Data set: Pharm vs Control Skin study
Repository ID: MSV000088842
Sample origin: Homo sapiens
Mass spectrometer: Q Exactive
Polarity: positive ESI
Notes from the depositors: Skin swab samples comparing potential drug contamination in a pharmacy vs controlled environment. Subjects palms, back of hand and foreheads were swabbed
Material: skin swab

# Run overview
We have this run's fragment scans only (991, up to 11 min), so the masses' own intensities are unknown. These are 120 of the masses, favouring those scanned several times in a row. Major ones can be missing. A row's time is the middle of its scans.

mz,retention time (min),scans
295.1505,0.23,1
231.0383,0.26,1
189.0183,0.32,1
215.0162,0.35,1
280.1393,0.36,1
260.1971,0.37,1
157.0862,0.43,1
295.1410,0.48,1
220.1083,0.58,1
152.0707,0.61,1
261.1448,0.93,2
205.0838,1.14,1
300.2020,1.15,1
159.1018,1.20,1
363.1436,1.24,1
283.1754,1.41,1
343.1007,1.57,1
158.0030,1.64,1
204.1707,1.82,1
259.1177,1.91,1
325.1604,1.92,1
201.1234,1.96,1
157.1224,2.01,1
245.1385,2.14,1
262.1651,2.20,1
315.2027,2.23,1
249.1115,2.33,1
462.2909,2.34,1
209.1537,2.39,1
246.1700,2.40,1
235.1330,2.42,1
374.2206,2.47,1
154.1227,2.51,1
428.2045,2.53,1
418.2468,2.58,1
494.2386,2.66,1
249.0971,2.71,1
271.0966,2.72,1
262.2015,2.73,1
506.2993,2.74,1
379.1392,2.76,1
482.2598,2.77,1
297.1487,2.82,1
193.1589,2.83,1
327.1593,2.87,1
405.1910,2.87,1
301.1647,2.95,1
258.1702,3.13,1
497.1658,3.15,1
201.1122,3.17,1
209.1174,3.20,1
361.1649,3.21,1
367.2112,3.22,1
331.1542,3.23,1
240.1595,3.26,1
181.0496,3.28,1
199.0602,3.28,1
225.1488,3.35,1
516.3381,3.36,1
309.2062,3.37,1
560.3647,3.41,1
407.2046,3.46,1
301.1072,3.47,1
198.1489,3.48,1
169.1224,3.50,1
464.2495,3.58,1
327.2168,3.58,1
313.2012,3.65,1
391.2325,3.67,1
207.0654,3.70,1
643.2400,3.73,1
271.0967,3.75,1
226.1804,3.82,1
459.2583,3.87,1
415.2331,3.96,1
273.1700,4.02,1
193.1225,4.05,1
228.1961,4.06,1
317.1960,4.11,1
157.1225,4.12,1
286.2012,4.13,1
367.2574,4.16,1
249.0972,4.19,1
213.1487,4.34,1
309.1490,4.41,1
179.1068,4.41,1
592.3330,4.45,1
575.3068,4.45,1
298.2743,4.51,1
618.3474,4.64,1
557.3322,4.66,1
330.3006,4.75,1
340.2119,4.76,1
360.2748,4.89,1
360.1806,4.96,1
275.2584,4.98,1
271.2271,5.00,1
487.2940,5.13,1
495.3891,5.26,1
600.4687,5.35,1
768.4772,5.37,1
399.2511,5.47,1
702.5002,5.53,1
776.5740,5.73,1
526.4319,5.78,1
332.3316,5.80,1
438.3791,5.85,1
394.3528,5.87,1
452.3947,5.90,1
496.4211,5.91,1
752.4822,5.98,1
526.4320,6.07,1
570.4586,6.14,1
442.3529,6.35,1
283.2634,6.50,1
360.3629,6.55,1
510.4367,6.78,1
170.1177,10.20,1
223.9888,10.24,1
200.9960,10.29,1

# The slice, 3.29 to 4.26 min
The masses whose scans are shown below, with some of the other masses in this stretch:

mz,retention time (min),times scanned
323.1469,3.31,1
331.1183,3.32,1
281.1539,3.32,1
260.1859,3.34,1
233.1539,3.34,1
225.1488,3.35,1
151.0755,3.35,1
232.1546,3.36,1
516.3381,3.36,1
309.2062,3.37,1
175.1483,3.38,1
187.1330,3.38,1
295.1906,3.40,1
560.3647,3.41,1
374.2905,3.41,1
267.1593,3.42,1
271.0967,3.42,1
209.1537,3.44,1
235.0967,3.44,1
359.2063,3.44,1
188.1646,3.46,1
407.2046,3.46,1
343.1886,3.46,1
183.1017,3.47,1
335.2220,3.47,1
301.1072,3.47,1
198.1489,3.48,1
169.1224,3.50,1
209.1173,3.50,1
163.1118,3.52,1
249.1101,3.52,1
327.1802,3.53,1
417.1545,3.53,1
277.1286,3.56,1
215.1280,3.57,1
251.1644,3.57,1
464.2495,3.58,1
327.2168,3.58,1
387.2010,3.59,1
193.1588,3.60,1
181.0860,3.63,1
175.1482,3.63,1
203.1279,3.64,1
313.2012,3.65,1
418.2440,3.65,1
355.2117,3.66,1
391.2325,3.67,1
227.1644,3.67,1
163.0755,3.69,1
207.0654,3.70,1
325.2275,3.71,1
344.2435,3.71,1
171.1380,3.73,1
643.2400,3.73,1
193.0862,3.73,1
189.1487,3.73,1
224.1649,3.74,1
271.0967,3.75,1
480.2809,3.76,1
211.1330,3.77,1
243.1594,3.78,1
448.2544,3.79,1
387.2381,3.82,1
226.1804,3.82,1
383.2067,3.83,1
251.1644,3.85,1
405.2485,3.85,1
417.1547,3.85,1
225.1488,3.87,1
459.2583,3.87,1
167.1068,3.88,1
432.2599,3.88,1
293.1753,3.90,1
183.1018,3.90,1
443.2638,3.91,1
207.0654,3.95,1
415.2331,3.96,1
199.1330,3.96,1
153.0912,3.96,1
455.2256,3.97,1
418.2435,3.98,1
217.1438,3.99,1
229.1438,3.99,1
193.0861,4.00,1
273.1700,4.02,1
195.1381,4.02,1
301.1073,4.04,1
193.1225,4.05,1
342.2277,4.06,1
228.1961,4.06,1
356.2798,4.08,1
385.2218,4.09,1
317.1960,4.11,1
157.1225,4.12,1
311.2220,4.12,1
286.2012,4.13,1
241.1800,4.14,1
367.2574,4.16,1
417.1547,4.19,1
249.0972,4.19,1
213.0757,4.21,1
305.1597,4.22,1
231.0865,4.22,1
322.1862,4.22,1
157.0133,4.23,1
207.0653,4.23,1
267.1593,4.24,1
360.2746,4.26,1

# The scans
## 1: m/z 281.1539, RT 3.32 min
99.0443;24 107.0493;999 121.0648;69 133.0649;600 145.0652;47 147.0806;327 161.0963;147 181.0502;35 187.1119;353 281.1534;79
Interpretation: Composition C19H21O2+; not identified further.
Peak assignments:
  107.0493 C7H7O+
  121.0648 C8H9O+
  133.0649 C9H9O+
  145.0652 C10H9O+
  147.0806 C10H11O+
  161.0963 C11H13O+
  187.1119 C13H15O+ (loss of C6H6O)
  281.1534 C19H21O2+ (precursor)

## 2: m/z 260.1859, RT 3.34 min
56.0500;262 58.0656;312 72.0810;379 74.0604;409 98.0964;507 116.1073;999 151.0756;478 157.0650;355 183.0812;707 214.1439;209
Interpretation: Ion formula probably C13H26NO4+.
Peak assignments:
  56.0500 C3H6N+
  58.0656 C3H8N+
  72.0810 C4H10N+
  74.0604 C3H8NO+
  98.0964 C6H12N+
  116.1073 C6H14NO+
  214.1439 C11H20NO3+ (loss of C2H6O)

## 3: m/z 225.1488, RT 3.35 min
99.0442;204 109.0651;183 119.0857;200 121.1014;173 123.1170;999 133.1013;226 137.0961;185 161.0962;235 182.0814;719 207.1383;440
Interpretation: Ion C13H21O3+, likely [M+H]+ of C13H20O3; structure open.
Peak assignments:
  99.0442 C5H7O2+
  109.0651 C7H9O+
  119.0857 C9H11+
  121.1014 C9H13+
  123.1170 C9H15+
  133.1013 C10H13+ (loss of C3H8O3)
  137.0961 C9H13O+ (loss of C4H8O2)
  161.0962 C11H13O+
  207.1383 C13H19O2+ (loss of H2O)

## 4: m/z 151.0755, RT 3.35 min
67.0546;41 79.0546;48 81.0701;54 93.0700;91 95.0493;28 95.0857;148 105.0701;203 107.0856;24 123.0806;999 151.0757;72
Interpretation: Composition C9H11O2+; not identified further.
Peak assignments:
  67.0546 C5H7+ (loss of C4H4O2)
  79.0546 C6H7+ (loss of C3H4O2)
  81.0701 C6H9+ (loss of C3H2O2)
  93.0700 C7H9+ (loss of C2H2O2)
  95.0857 C7H11+ (loss of C2O2)
  105.0701 C8H9+ (loss of CH2O2)
  123.0806 C8H11O+ (loss of CO)
  151.0757 C9H11O2+ (precursor)

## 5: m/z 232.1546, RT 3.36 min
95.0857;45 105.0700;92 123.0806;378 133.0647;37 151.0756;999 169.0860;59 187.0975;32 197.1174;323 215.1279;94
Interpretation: Composition C11H22NO4+; not identified further.
Peak assignments:
  95.0857 C7H11+
  105.0700 C8H9+
  123.0806 C8H11O+
  151.0756 C9H11O2+
  169.0860 C9H13O3+
  197.1174 C11H17O3+ (loss of H2O + NH3)
  215.1279 C11H19O4+ (loss of NH3)

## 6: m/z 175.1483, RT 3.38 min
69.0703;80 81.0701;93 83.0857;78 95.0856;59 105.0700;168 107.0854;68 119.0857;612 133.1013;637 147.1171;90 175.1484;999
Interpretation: Composition C13H19+; not identified further.
Peak assignments:
  69.0703 C5H9+
  81.0701 C6H9+ (loss of C7H10)
  83.0857 C6H11+ (loss of C7H8)
  95.0856 C7H11+ (loss of C6H8)
  105.0700 C8H9+ (loss of C5H10)
  107.0854 C8H11+ (loss of C5H8)
  119.0857 C9H11+ (loss of C4H8)
  133.1013 C10H13+ (loss of C3H6)
  147.1171 C11H15+ (loss of C2H4)
  175.1484 C13H19+ (precursor)

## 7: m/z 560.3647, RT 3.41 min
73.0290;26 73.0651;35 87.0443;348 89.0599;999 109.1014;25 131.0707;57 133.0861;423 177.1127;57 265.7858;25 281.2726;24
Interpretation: Ion C25H54NO12+, likely [M+NH4]+ of C25H50O12; structure open.
Peak assignments:
  87.0443 C4H7O2+
  89.0599 C4H9O2+
  131.0707 C6H11O3+
  133.0861 C6H13O3+
  177.1127 C8H17O4+
Chance of each structure for C25H50O12 [M+NH4]+:
  C=CCOCCOCCOCCOCCOCCOCCOCCOCCOCCOCCOCCO (0.44)
  CC(C)(C)OC(=O)CCOCCOCCOCCOCCOCCOCCOCCOCCOCCO (0.05)
  C=C(C)OCCOCCOCCOCCOCCOCCOCCOCCOCCOCCOCCO (in silico) (0.03)
  none of these (0.48)

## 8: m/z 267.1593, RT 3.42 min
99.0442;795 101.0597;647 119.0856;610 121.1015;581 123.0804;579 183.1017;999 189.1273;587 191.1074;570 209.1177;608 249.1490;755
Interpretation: Composition C15H23O4+; not identified further.
Peak assignments:
  99.0442 C5H7O2+
  101.0597 C5H9O2+
  119.0856 C9H11+
  121.1015 C9H13+
  123.0804 C8H11O+
  183.1017 C10H15O3+ (loss of C5H8O)
  189.1273 C13H17O+ (loss of C2H6O3)
  191.1074 C12H15O2+ (loss of C3H8O2)
  209.1177 C12H17O3+ (loss of C3H6O)
  249.1490 C15H21O3+ (loss of H2O)

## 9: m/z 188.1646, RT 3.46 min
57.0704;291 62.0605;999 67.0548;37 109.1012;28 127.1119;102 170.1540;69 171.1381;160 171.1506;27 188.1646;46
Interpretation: Composition C10H22NO2+; not identified further.
Peak assignments:
  57.0704 C4H9+
  62.0605 C2H8NO+
  127.1119 C8H15O+ (loss of C2H7NO)
  170.1540 C10H20NO+ (loss of H2O)
  171.1381 C10H19O2+ (loss of NH3)
  188.1646 C10H22NO2+ (precursor)

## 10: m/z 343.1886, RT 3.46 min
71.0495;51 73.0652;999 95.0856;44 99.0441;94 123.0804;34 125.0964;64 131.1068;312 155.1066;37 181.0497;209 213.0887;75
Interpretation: Ion formula probably C14H32O7P+. The call may need more than this one scan.
Peak assignments:
  71.0495 C4H7O+
  73.0652 C4H9O+
  95.0856 C7H11+
  99.0441 C5H7O2+
  125.0964 C8H13O+
  131.1068 C7H15O2+
  213.0887 C7H18O5P+
Chance of each structure for C14H31O7P [M+H]+:
  bis(2-butoxyethyl) 2-hydroxyethyl phosphate, CCCCOCCOP(=O)(OCCO)OCCOCCCC (0.14)
  none of these (0.86)

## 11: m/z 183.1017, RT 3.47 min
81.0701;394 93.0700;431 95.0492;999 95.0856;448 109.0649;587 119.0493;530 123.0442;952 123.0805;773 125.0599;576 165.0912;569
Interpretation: Composition C10H15O3+; not identified further.
Peak assignments:
  81.0701 C6H9+
  93.0700 C7H9+ (loss of C3H6O3)
  95.0492 C6H7O+ (loss of C4H8O2)
  95.0856 C7H11+ (loss of C3H4O3)
  109.0649 C7H9O+ (loss of C3H6O2)
  119.0493 C8H7O+
  123.0442 C7H7O2+ (loss of C3H8O)
  123.0805 C8H11O+ (loss of C2H4O2)
  125.0599 C7H9O2+ (loss of C3H6O)
  165.0912 C10H13O2+ (loss of H2O)

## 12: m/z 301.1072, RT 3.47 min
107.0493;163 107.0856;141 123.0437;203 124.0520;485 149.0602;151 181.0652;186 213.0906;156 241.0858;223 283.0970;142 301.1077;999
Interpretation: Ion C17H17O5+, likely [M+H]+ of C17H16O5; structure open.
Peak assignments:
  107.0493 C7H7O+
  107.0856 C8H11+
  123.0437 C7H7O2+
  124.0520 C7H8O2+•
  149.0602 C9H9O2+
  181.0652 C13H9O+
  213.0906 C14H13O2+ (loss of C3H4O3)
  241.0858 C15H13O3+ (loss of C2H4O2)
  283.0970 C17H15O4+ (loss of H2O)
  301.1077 C17H17O5+ (precursor)

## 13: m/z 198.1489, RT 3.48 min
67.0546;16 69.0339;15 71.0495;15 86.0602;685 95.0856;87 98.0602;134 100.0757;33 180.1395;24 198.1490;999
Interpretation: Composition C11H20NO2+; not identified further.
Peak assignments:
  86.0602 C4H8NO+
  95.0856 C7H11+
  98.0602 C5H8NO+
  100.0757 C5H10NO+ (loss of C6H10O)
  198.1490 C11H20NO2+ (precursor)

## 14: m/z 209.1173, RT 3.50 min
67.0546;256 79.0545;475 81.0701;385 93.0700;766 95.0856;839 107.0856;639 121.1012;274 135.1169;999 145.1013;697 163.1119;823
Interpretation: Level 3: related to the [M+H]+ ion of Dihydroactinidiolide, CC1(C)CCCC2(C)OC(=O)C=C12, with +CO (+27.9949 Da). That gives C12H16O3 ([M+H]+). The link is tentative.
Peak assignments:
  67.0546 C5H7+
  79.0545 C6H7+
  81.0701 C6H9+
  93.0700 C7H9+
  95.0856 C7H11+
  107.0856 C8H11+
  121.1012 C9H13+ (loss of C3H4O3)
  135.1169 C10H15+ (loss of C2H2O3)
  145.1013 C11H13+ (loss of CH2O2 + H2O)
  163.1119 C11H15O+ (loss of CH2O2)

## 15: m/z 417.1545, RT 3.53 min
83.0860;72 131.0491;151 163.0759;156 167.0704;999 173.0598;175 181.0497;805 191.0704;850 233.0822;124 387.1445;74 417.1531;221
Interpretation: Composition C22H25O8+; not identified further.
Peak assignments:
  83.0860 C6H11+
  131.0491 C9H7O+
  163.0759 C10H11O2+
  167.0704 C9H11O3+
  173.0598 C11H9O2+
  181.0497 C9H9O4+
  191.0704 C11H11O3+
  387.1445 C21H23O7+ (loss of CH2O)
  417.1531 C22H25O8+ (precursor)

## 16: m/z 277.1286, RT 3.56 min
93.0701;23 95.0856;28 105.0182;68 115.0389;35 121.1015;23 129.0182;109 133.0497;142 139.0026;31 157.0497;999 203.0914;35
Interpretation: Putatively Triethyl citrate (C12H20O7, [M+H]+): CCOC(=O)CC(O)(CC(=O)OCC)C(=O)OCC.
Peak assignments:
  105.0182 C3H5O4+
  115.0389 C5H7O3+
  129.0182 C5H5O4+
  133.0497 C5H9O4+
  157.0497 C7H9O4+
  203.0914 C9H15O5+ (loss of C3H6O2)

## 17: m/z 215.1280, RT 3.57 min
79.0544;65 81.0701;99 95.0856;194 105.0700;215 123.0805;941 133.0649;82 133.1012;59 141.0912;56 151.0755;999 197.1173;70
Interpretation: Composition C11H19O4+; not identified further. Possibly formed in the source.
Peak assignments:
  79.0544 C6H7+
  81.0701 C6H9+
  95.0856 C7H11+
  105.0700 C8H9+
  123.0805 C8H11O+ (loss of C3H8O3)
  133.0649 C9H9O+
  133.1012 C10H13+
  141.0912 C8H13O2+ (loss of C3H6O2)
  151.0755 C9H11O2+
  197.1173 C11H17O3+ (loss of H2O)

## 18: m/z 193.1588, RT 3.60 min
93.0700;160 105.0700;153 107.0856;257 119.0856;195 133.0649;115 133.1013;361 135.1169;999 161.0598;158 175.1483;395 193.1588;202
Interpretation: Ion C13H21O+, likely [M+H]+ of C13H20O; structure open.
Peak assignments:
  93.0700 C7H9+
  105.0700 C8H9+ (loss of C5H12O)
  107.0856 C8H11+ (loss of C5H10O)
  119.0856 C9H11+ (loss of C4H10O)
  133.1013 C10H13+ (loss of C3H8O)
  135.1169 C10H15+ (loss of C3H6O)
  175.1483 C13H19+ (loss of H2O)
  193.1588 C13H21O+ (precursor)
Chance of each structure for C13H20O [M+H]+:
  Ionone, CC(=O)C=CC1C(C)=CCCC1(C)C (0.07)
  1-(3-methyl-6-prop-1-en-2-ylcyclohex-2-en-1-yl)propan-2-one, C=C(C)C1CCC(C)=CC1CC(C)=O (0.05)
  pseudoionone, CC(=O)C=CC=C(C)CCC=C(C)C (0.04)
  none of these (0.84)

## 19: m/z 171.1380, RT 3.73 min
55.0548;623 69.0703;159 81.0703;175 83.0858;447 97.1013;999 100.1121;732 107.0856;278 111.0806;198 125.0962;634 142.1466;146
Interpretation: Composition C10H19O2+; not identified further.
Peak assignments:
  55.0548 C4H7+
  69.0703 C5H9+
  81.0703 C6H9+ (loss of C4H10O2)
  83.0858 C6H11+ (loss of C4H8O2)
  97.1013 C7H13+ (loss of C3H6O2)
  107.0856 C8H11+
  111.0806 C7H11O+ (loss of C3H8O)
  125.0962 C8H13O+ (loss of C2H6O)

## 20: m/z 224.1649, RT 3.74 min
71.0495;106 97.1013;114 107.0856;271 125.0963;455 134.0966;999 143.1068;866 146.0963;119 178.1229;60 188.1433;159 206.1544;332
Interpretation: Composition C13H22NO2+; not identified further.
Peak assignments:
  71.0495 C4H7O+
  97.1013 C7H13+
  107.0856 C8H11+
  125.0963 C8H13O+ (loss of C5H9NO)
  134.0966 C9H12N+ (loss of C4H10O2)
  143.1068 C8H15O2+ (loss of C5H7N)
  146.0963 C10H12N+
  178.1229 C11H16NO+ (loss of C2H6O)
  188.1433 C13H18N+ (loss of 2 H2O)
  206.1544 C13H20NO+ (loss of H2O)

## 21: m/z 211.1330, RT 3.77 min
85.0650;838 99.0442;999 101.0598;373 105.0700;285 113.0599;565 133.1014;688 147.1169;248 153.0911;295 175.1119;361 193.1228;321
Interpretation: Composition C12H19O3+; not identified further.
Peak assignments:
  85.0650 C5H9O+
  99.0442 C5H7O2+
  101.0598 C5H9O2+
  105.0700 C8H9+
  113.0599 C6H9O2+ (loss of C6H10O)
  133.1014 C10H13+ (loss of C2H6O3)
  147.1169 C11H15+ (loss of CH2O2 + H2O)
  153.0911 C9H13O2+ (loss of C3H6O)
  175.1119 C12H15O+ (loss of 2 H2O)
  193.1228 C12H17O2+ (loss of H2O)

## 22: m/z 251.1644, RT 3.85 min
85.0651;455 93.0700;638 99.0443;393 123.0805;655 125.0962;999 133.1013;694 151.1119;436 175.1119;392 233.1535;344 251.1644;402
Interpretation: Composition C15H23O3+; not identified further.
Peak assignments:
  85.0651 C5H9O+
  93.0700 C7H9+
  99.0443 C5H7O2+
  123.0805 C8H11O+
  125.0962 C8H13O+
  133.1013 C10H13+
  151.1119 C10H15O+
  175.1119 C12H15O+ (loss of C3H8O2)
  233.1535 C15H21O2+ (loss of H2O)
  251.1644 C15H23O3+ (precursor)

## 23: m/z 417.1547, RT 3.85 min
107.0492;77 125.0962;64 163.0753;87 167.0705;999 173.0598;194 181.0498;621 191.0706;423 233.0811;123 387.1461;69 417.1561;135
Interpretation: Composition C22H25O8+; not identified further. Likely class: Furanoid lignans.
Peak assignments:
  107.0492 C7H7O+
  125.0962 C8H13O+
  163.0753 C10H11O2+
  167.0705 C9H11O3+
  173.0598 C11H9O2+
  181.0498 C9H9O4+
  191.0706 C11H11O3+
  233.0811 C13H13O4+
  417.1561 C22H25O8+ (precursor)

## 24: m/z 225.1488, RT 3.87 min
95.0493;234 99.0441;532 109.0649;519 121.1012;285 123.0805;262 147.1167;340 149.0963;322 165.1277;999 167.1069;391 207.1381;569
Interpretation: Composition C13H21O3+; not identified further.
Peak assignments:
  95.0493 C6H7O+
  99.0441 C5H7O2+
  109.0649 C7H9O+
  121.1012 C9H13+
  123.0805 C8H11O+
  147.1167 C11H15+ (loss of C2H6O3)
  149.0963 C10H13O+ (loss of C3H8O2)
  165.1277 C11H17O+ (loss of C2H4O2)
  167.1069 C10H15O2+ (loss of C3H6O)
  207.1381 C13H19O2+ (loss of H2O)

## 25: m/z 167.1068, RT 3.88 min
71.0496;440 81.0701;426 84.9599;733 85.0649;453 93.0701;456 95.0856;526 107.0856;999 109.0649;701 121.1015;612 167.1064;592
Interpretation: Composition C10H15O2+; not identified further.
Peak assignments:
  71.0496 C4H7O+ (loss of C6H8O)
  81.0701 C6H9+ (loss of C4H6O2)
  85.0649 C5H9O+ (loss of C5H6O)
  93.0701 C7H9+ (loss of C3H6O2)
  95.0856 C7H11+ (loss of C3H4O2)
  107.0856 C8H11+ (loss of C2H4O2)
  109.0649 C7H9O+ (loss of C3H6O)
  121.1015 C9H13+ (loss of CH2O2)
  167.1064 C10H15O2+ (precursor)

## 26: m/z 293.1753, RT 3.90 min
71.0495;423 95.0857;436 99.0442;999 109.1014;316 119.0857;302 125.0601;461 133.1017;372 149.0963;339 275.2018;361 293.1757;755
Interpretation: Composition C17H25O4+; not identified further.
Peak assignments:
  71.0495 C4H7O+
  95.0857 C7H11+
  99.0442 C5H7O2+
  109.1014 C8H13+
  119.0857 C9H11+
  125.0601 C7H9O2+
  133.1017 C10H13+
  149.0963 C10H13O+
  293.1757 C17H25O4+ (precursor)

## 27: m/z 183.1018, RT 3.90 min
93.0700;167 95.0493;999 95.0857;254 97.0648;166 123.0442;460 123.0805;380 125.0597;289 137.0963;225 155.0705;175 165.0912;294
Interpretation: Composition C10H15O3+; not identified further.
Peak assignments:
  93.0700 C7H9+ (loss of C3H6O3)
  95.0493 C6H7O+ (loss of C4H8O2)
  95.0857 C7H11+ (loss of C3H4O3)
  97.0648 C6H9O+ (loss of C4H6O2)
  123.0442 C7H7O2+ (loss of C3H8O)
  123.0805 C8H11O+ (loss of C2H4O2)
  125.0597 C7H9O2+ (loss of C3H6O)
  137.0963 C9H13O+ (loss of CH2O2)
  155.0705 C8H11O3+ (loss of C2H4)
  165.0912 C10H13O2+ (loss of H2O)

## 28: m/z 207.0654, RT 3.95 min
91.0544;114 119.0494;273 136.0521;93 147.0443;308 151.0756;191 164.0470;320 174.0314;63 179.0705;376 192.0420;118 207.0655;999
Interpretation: Ion C11H11O4+, likely [M+H]+ of C11H10O4; structure open.
Peak assignments:
  91.0544 C7H7+
  119.0494 C8H7O+ (loss of C3H4O3)
  136.0521 C8H8O2+•
  147.0443 C9H7O2+ (loss of C2H4O2)
  151.0756 C9H11O2+ (loss of C2O2)
  164.0470 C9H8O3+•
  174.0314 C10H6O3+•
  179.0705 C10H11O3+ (loss of CO)
  192.0420 C10H8O4+•
  207.0655 C11H11O4+ (precursor)

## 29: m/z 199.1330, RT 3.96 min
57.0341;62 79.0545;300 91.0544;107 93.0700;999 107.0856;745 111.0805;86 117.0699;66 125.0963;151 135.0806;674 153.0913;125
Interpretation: Composition C11H19O3+; not identified further.
Peak assignments:
  57.0341 C3H5O+
  79.0545 C6H7+
  91.0544 C7H7+
  93.0700 C7H9+
  107.0856 C8H11+ (loss of C3H8O3)
  111.0805 C7H11O+ (loss of C4H8O2)
  117.0699 C9H9+
  125.0963 C8H13O+ (loss of C3H6O2)
  135.0806 C9H11O+
  153.0913 C9H13O2+ (loss of C2H6O)

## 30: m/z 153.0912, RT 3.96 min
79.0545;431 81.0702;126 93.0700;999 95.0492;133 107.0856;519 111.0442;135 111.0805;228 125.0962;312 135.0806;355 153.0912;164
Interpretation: Composition C9H13O2+; not identified further.
Peak assignments:
  79.0545 C6H7+ (loss of C3H6O2)
  81.0702 C6H9+ (loss of C3H4O2)
  93.0700 C7H9+ (loss of C2H4O2)
  95.0492 C6H7O+ (loss of C3H6O)
  107.0856 C8H11+ (loss of CH2O2)
  111.0442 C6H7O2+ (loss of C3H6)
  111.0805 C7H11O+ (loss of C2H2O)
  125.0962 C8H13O+ (loss of CO)
  135.0806 C9H11O+ (loss of H2O)
  153.0912 C9H13O2+ (precursor)

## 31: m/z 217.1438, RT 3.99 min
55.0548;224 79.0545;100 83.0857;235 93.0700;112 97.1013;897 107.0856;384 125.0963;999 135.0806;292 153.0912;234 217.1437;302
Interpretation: Tentatively azelaic acid monoethyl ester, CCOC(=O)CCCCCCCC(=O)O or a related isomer (C11H20O4, [M+H]+).
Peak assignments:
  55.0548 C4H7+
  79.0545 C6H7+
  83.0857 C6H11+
  93.0700 C7H9+
  97.1013 C7H13+
  107.0856 C8H11+
  125.0963 C8H13O+ (loss of C3H8O3)
  135.0806 C9H11O+
  153.0912 C9H13O2+
  217.1437 C11H21O4+ (precursor)
Chance of each structure for C11H20O4 [M+H]+:
  azelaic acid monoethyl ester, CCOC(=O)CCCCCCCC(=O)O (0.47)
  Undecanedioic acid, O=C(O)CCCCCCCCCC(=O)O (0.03)
  none of these (0.50)

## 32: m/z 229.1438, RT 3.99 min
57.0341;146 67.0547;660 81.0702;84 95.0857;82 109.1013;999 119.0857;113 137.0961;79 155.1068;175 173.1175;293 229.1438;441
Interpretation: Ion C12H21O4+, likely [M+H]+ of C12H20O4; structure open.
Peak assignments:
  57.0341 C3H5O+
  67.0547 C5H7+
  81.0702 C6H9+
  95.0857 C7H11+
  109.1013 C8H13+
  119.0857 C9H11+
  137.0961 C9H13O+ (loss of C3H8O3)
  155.1068 C9H15O2+ (loss of C3H6O2)
  173.1175 C9H17O3+ (loss of C3H4O)
  229.1438 C12H21O4+ (precursor)

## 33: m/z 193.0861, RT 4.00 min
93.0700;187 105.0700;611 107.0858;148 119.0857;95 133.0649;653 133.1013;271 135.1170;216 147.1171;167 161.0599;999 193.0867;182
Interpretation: Composition C11H13O3+; not identified further.
Peak assignments:
  93.0700 C7H9+
  105.0700 C8H9+ (loss of C3H4O3)
  107.0858 C8H11+ (loss of C3H2O3)
  119.0857 C9H11+ (loss of C2H2O3)
  133.0649 C9H9O+ (loss of C2H4O2)
  161.0599 C10H9O2+ (loss of CH4O)
  193.0867 C11H13O3+ (precursor)

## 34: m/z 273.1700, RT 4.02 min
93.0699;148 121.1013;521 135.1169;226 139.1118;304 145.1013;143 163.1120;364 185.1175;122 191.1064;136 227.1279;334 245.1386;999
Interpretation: Ion C14H25O5+, likely [M+H]+ of C14H24O5; structure open.
Peak assignments:
  93.0699 C7H9+
  121.1013 C9H13+
  135.1169 C10H15+
  139.1118 C9H15O+
  145.1013 C11H13+
  163.1120 C11H15O+
  185.1175 C10H17O3+ (loss of C4H8O2)
  191.1064 C12H15O2+
  227.1279 C12H19O4+ (loss of C2H6O)
  245.1386 C12H21O5+ (loss of C2H4)

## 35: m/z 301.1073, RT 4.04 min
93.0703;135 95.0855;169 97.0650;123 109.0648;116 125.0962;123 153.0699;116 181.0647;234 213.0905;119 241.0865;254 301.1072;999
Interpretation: Composition C17H17O5+; not identified further.
Peak assignments:
  93.0703 C7H9+
  95.0855 C7H11+
  97.0650 C6H9O+
  109.0648 C7H9O+
  153.0699 C12H9+
  181.0647 C13H9O+
  213.0905 C14H13O2+ (loss of C3H4O3)
  241.0865 C15H13O3+ (loss of C2H4O2)
  301.1072 C17H17O5+ (precursor)
Chance of each structure for C17H16O5 [M+H]+:
  CC=CC#CC#CC(OC(C)=O)C(OC(C)=O)c1ccco1 (0.05)
  4-[2-(4-hydroxy-3,5-dimethoxyphenyl)ethenyl]benzoic acid, COc1cc(C=Cc2ccc(C(=O)O)cc2)cc(OC)c1O (0.03)
  COc1cc(C=Cc2cc(C=O)c(O)c(OC)c2)ccc1O (0.03)
  none of these (0.89)

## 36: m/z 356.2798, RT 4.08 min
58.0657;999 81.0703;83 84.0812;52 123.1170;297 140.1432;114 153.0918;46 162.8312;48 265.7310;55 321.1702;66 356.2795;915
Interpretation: Composition C20H38NO4+; not identified further.
Peak assignments:
  58.0657 C3H8N+
  81.0703 C6H9+
  84.0812 C5H10N+
  123.1170 C9H15+
  140.1432 C9H18N+
  153.0918 C9H13O2+
  356.2795 C20H38NO4+ (precursor)

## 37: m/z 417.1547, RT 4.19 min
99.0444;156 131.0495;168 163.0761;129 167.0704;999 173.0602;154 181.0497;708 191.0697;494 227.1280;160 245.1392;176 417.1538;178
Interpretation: Composition C22H25O8+; not identified further.
Peak assignments:
  99.0444 C5H7O2+
  131.0495 C9H7O+
  163.0761 C10H11O2+
  167.0704 C9H11O3+
  173.0602 C11H9O2+
  181.0497 C9H9O4+
  191.0697 C11H11O3+
  227.1280 C12H19O4+
  417.1538 C22H25O8+ (precursor)

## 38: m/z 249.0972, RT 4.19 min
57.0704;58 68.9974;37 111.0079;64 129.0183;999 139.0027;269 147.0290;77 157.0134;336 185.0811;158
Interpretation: Tentatively 2-(2-butoxy-2-oxoethyl)-2-hydroxybutanedioic acid, CCCCOC(=O)CC(O)(CC(=O)O)C(=O)O or a related isomer (C10H16O7, [M+H]+).
Peak assignments:
  57.0704 C4H9+
  111.0079 C5H3O3+
  129.0183 C5H5O4+
  147.0290 C5H7O5+
  185.0811 C9H13O4+ (loss of CH2O2 + H2O)
Chance of each structure for C10H16O7 [M+H]+:
  2-(2-butoxy-2-oxoethyl)-2-hydroxybutanedioic acid, CCCCOC(=O)CC(O)(CC(=O)O)C(=O)O (0.28)
  none of these (0.72)

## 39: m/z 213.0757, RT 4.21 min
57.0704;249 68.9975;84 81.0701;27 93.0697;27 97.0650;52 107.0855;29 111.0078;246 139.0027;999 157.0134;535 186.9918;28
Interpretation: Appears at about the same time as scan 38, and together they fit one molecule, C10H16O7, as [M+H]+ there and [M+H-2H2O]+ here. So this ion is probably C10H13O5+.
Peak assignments:
  57.0704 C4H9+
  68.9975 C3HO2+
  97.0650 C6H9O+
  111.0078 C5H3O3+
  157.0134 C6H5O5+ (loss of C4H8)
Chance of each structure for C10H12O5 [M+H]+:
  butyl 2-(2,5-dioxofuran-3-yl)acetate, CCCCOC(=O)CC1=CC(=O)OC1=O (0.08)
  5-butoxycarbonylfuran-2-carboxylic acid, CCCCOC(=O)c1ccc(C(=O)O)o1 (0.04)
  CC(C)COC(=O)C=C1C=C(O)C(=O)O1 (0.04)
  none of these (0.84)

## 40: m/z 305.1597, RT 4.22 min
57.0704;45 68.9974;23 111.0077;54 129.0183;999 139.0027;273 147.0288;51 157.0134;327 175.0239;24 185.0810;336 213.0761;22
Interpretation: Ion C14H25O7+, likely [M+H]+ of C14H24O7; structure open.
Peak assignments:
  57.0704 C4H9+
  111.0077 C5H3O3+
  129.0183 C5H5O4+
  147.0288 C5H7O5+
  157.0134 C6H5O5+
  185.0810 C9H13O4+
Chance of each structure for C14H24O7 [M+H]+:
  CCCCOC(=O)CC(O)(CC(=O)OCC)C(=O)OCC (0.06)
  5-butoxy-3-butoxycarbonyl-3-hydroxy-5-oxopentanoic acid, CCCCOC(=O)CC(O)(CC(=O)O)C(=O)OCCCC (0.05)
  1,3-Dibutyl citrate, CCCCOC(=O)CC(O)(CC(=O)OCCCC)C(=O)O (0.05)
  none of these (0.84)

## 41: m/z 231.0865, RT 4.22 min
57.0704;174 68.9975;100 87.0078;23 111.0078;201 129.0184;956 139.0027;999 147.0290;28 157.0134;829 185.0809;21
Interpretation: Elutes with scan 38, and the two masses fit one molecule, C10H16O7, as [M+H]+ there and [M+H-H2O]+ here. That would make the ion C10H15O6+.
Peak assignments:
  57.0704 C4H9+
  68.9975 C3HO2+
  111.0078 C5H3O3+
  129.0184 C5H5O4+
  157.0134 C6H5O5+ (loss of C4H10O)

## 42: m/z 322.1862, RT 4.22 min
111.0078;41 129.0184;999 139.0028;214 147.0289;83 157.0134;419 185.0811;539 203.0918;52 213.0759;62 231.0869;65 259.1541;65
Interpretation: Elutes with scan 40, and together they fit one molecule, C14H24O7, as [M+H]+ there and [M+NH4]+ here. Tentatively 1,3-Dibutyl citrate, CCCCOC(=O)CC(O)(CC(=O)OCCCC)C(=O)O or a related isomer (C14H24O7, [M+NH4]+). Likely class: Carboxylic acids and derivatives.
Peak assignments:
  111.0078 C5H3O3+
  129.0184 C5H5O4+
  147.0289 C5H7O5+
  157.0134 C6H5O5+
  203.0918 C9H15O5+
  259.1541 C13H23O5+ (loss of CH5NO2)
Chance of each structure for C14H24O7 [M+NH4]+:
  1,3-Dibutyl citrate, CCCCOC(=O)CC(O)(CC(=O)OCCCC)C(=O)O (0.28)
  5-butoxy-3-butoxycarbonyl-3-hydroxy-5-oxopentanoic acid, CCCCOC(=O)CC(O)(CC(=O)O)C(=O)OCCCC (0.09)
  none of these (0.63)

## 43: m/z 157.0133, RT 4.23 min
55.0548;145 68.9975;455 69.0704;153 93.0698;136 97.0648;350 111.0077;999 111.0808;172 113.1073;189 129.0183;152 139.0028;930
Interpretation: Ion C6H5O5+, likely [M+H]+ of C6H4O5; structure open.
Peak assignments:
  68.9975 C3HO2+ (loss of C3H4O3)
  111.0077 C5H3O3+ (loss of CH2O2)
  129.0183 C5H5O4+ (loss of CO)
Chance of each structure for C6H4O5 [M+H]+:
  2-hydroxy-6-oxopyran-4-carboxylic acid, O=C(O)c1cc(O)oc(=O)c1 (0.04)
  2,5-Furandicarboxylic acid, O=C(O)c1ccc(C(=O)O)o1 (0.04)
  4-hydroxy-6-oxopyran-3-carboxylic acid, O=C(O)c1coc(=O)cc1O (0.04)
  4-hydroxy-6-oxopyran-2-carboxylic acid, O=C(O)c1cc(O)cc(=O)o1 (0.04)
  none of these (0.84)

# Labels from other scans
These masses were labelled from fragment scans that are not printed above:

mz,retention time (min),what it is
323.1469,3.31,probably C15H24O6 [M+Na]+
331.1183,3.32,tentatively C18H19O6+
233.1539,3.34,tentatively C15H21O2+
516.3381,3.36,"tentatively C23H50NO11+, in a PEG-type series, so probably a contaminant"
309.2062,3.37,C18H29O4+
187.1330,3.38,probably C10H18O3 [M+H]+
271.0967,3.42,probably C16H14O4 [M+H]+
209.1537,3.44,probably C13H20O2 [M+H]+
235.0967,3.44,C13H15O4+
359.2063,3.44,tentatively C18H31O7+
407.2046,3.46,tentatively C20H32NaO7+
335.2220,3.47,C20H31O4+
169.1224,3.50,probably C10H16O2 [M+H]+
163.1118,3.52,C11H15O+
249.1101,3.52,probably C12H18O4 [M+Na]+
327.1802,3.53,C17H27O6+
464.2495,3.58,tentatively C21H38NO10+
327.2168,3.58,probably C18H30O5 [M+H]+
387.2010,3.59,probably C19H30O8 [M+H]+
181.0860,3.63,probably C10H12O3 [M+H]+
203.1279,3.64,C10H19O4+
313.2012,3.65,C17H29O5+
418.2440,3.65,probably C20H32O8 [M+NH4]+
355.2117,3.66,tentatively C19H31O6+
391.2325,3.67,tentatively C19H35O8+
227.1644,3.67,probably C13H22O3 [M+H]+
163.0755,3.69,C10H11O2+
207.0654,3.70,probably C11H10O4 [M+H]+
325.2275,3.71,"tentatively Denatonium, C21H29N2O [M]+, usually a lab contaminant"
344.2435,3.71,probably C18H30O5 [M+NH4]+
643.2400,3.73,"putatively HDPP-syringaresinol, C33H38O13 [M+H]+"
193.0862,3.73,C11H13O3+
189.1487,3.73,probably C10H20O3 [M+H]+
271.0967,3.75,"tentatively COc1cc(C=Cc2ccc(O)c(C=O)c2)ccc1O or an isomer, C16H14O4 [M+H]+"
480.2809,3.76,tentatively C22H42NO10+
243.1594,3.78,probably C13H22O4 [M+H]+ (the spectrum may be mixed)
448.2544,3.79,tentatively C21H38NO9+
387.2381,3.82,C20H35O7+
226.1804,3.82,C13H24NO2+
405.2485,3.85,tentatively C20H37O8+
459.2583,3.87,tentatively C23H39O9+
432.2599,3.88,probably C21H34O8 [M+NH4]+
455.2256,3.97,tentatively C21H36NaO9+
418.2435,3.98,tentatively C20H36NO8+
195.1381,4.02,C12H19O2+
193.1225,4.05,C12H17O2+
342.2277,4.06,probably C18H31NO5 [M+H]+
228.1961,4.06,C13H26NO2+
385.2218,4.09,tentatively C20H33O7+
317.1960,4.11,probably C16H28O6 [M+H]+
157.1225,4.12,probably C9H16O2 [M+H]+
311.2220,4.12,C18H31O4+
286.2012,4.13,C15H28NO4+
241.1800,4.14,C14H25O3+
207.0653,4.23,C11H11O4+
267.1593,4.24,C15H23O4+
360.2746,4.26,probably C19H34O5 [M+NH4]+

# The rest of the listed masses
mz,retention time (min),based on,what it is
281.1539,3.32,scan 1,C19H21O2+
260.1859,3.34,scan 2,tentatively C13H26NO4+
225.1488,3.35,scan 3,probably C13H20O3 [M+H]+
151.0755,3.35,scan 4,C9H11O2+
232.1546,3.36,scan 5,C11H22NO4+
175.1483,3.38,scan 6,C13H19+
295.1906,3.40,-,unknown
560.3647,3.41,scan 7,"probably C25H50O12 [M+NH4]+, in a PEG-type series, so probably a contaminant"
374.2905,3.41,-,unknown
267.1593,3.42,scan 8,C15H23O4+
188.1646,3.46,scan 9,C10H22NO2+
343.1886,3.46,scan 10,tentatively C14H32O7P+
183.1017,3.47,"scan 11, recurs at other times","C10H15O3+ (perhaps background, or a peak's tail)"
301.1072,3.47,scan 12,probably C17H16O5 [M+H]+
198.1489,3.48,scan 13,C11H20NO2+
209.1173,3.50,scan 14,probably C12H16O3 [M+H]+
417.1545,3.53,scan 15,C22H25O8+
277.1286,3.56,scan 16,"putatively Triethyl citrate, C12H20O7 [M+H]+, usually a lab contaminant"
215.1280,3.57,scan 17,C11H19O4+
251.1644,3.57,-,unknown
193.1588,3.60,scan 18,probably C13H20O [M+H]+
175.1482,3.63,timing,probably [M+H-H2O]+ of the molecule that gives 193.1588 (C13H20O)
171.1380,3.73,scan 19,C10H19O2+
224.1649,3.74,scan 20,C13H22NO2+
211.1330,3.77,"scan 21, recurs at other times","C12H19O3+ (perhaps background, or a peak's tail)"
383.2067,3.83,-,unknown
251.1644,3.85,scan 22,C15H23O3+
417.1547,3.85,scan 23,C22H25O8+
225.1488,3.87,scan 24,C13H21O3+
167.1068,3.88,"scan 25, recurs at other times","C10H15O2+ (perhaps background, or a peak's tail)"
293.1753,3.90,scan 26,C17H25O4+
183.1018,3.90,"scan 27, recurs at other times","C10H15O3+ (perhaps background, or a peak's tail)"
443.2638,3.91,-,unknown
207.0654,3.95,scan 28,probably C11H10O4 [M+H]+
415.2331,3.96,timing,probably [M+H]+ of the molecule that gives 432.2599 (C21H34O8)
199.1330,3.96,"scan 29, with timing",probably [M+H-H2O]+ of the molecule that gives 217.1438 (tentatively azelaic acid monoethyl ester or an isomer)
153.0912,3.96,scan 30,C9H13O2+
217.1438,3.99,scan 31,"tentatively azelaic acid monoethyl ester or an isomer, C11H20O4 [M+H]+"
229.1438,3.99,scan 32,probably C12H20O4 [M+H]+
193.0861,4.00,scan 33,C11H13O3+
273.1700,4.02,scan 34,probably C14H24O5 [M+H]+
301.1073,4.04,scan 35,C17H17O5+
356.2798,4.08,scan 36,C20H38NO4+
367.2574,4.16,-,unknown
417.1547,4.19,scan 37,C22H25O8+
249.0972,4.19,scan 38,"tentatively 2-(2-butoxy-2-oxoethyl)-2-hydroxybutanedioic acid or an isomer, C10H16O7 [M+H]+"
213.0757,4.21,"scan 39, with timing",probably [M+H-2H2O]+ of the molecule that gives 249.0972 (C10H16O7)
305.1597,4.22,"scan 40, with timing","probably [M+H]+ of the molecule that gives 322.1862 (tentatively 1,3-Dibutyl citrate or an isomer), usually a lab contaminant"
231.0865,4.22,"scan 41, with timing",probably [M+H-H2O]+ of the molecule that gives 249.0972 (C10H16O7)
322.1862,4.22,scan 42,"tentatively 1,3-Dibutyl citrate or an isomer, C14H24O7 [M+NH4]+, usually a lab contaminant"
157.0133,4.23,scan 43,probably C6H4O5 [M+H]+

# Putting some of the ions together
- At 3.60 min, 2 masses probably come from one molecule, C13H20O: 193.1588 [M+H]+ and 175.1482 [M+H-H2O]+.
- At 3.88 min, 2 masses probably come from one molecule, C21H34O8: 432.2599 [M+NH4]+ and 415.2331 [M+H]+.
- At 3.99 min, 2 masses probably come from one molecule, tentatively azelaic acid monoethyl ester or an isomer (C11H20O4): 217.1438 [M+H]+ and 199.1330 [M+H-H2O]+.
- At 4.19 min, 3 masses probably come from one molecule, tentatively 2-(2-butoxy-2-oxoethyl)-2-hydroxybutanedioic acid or an isomer (C10H16O7): 249.0972 [M+H]+, 231.0865 [M+H-H2O]+ and 213.0757 [M+H-2H2O]+.
- At 4.22 min, 2 masses probably come from one molecule, tentatively 1,3-Dibutyl citrate or an isomer (C14H24O7), usually a lab contaminant: 322.1862 [M+NH4]+ and 305.1597 [M+H]+.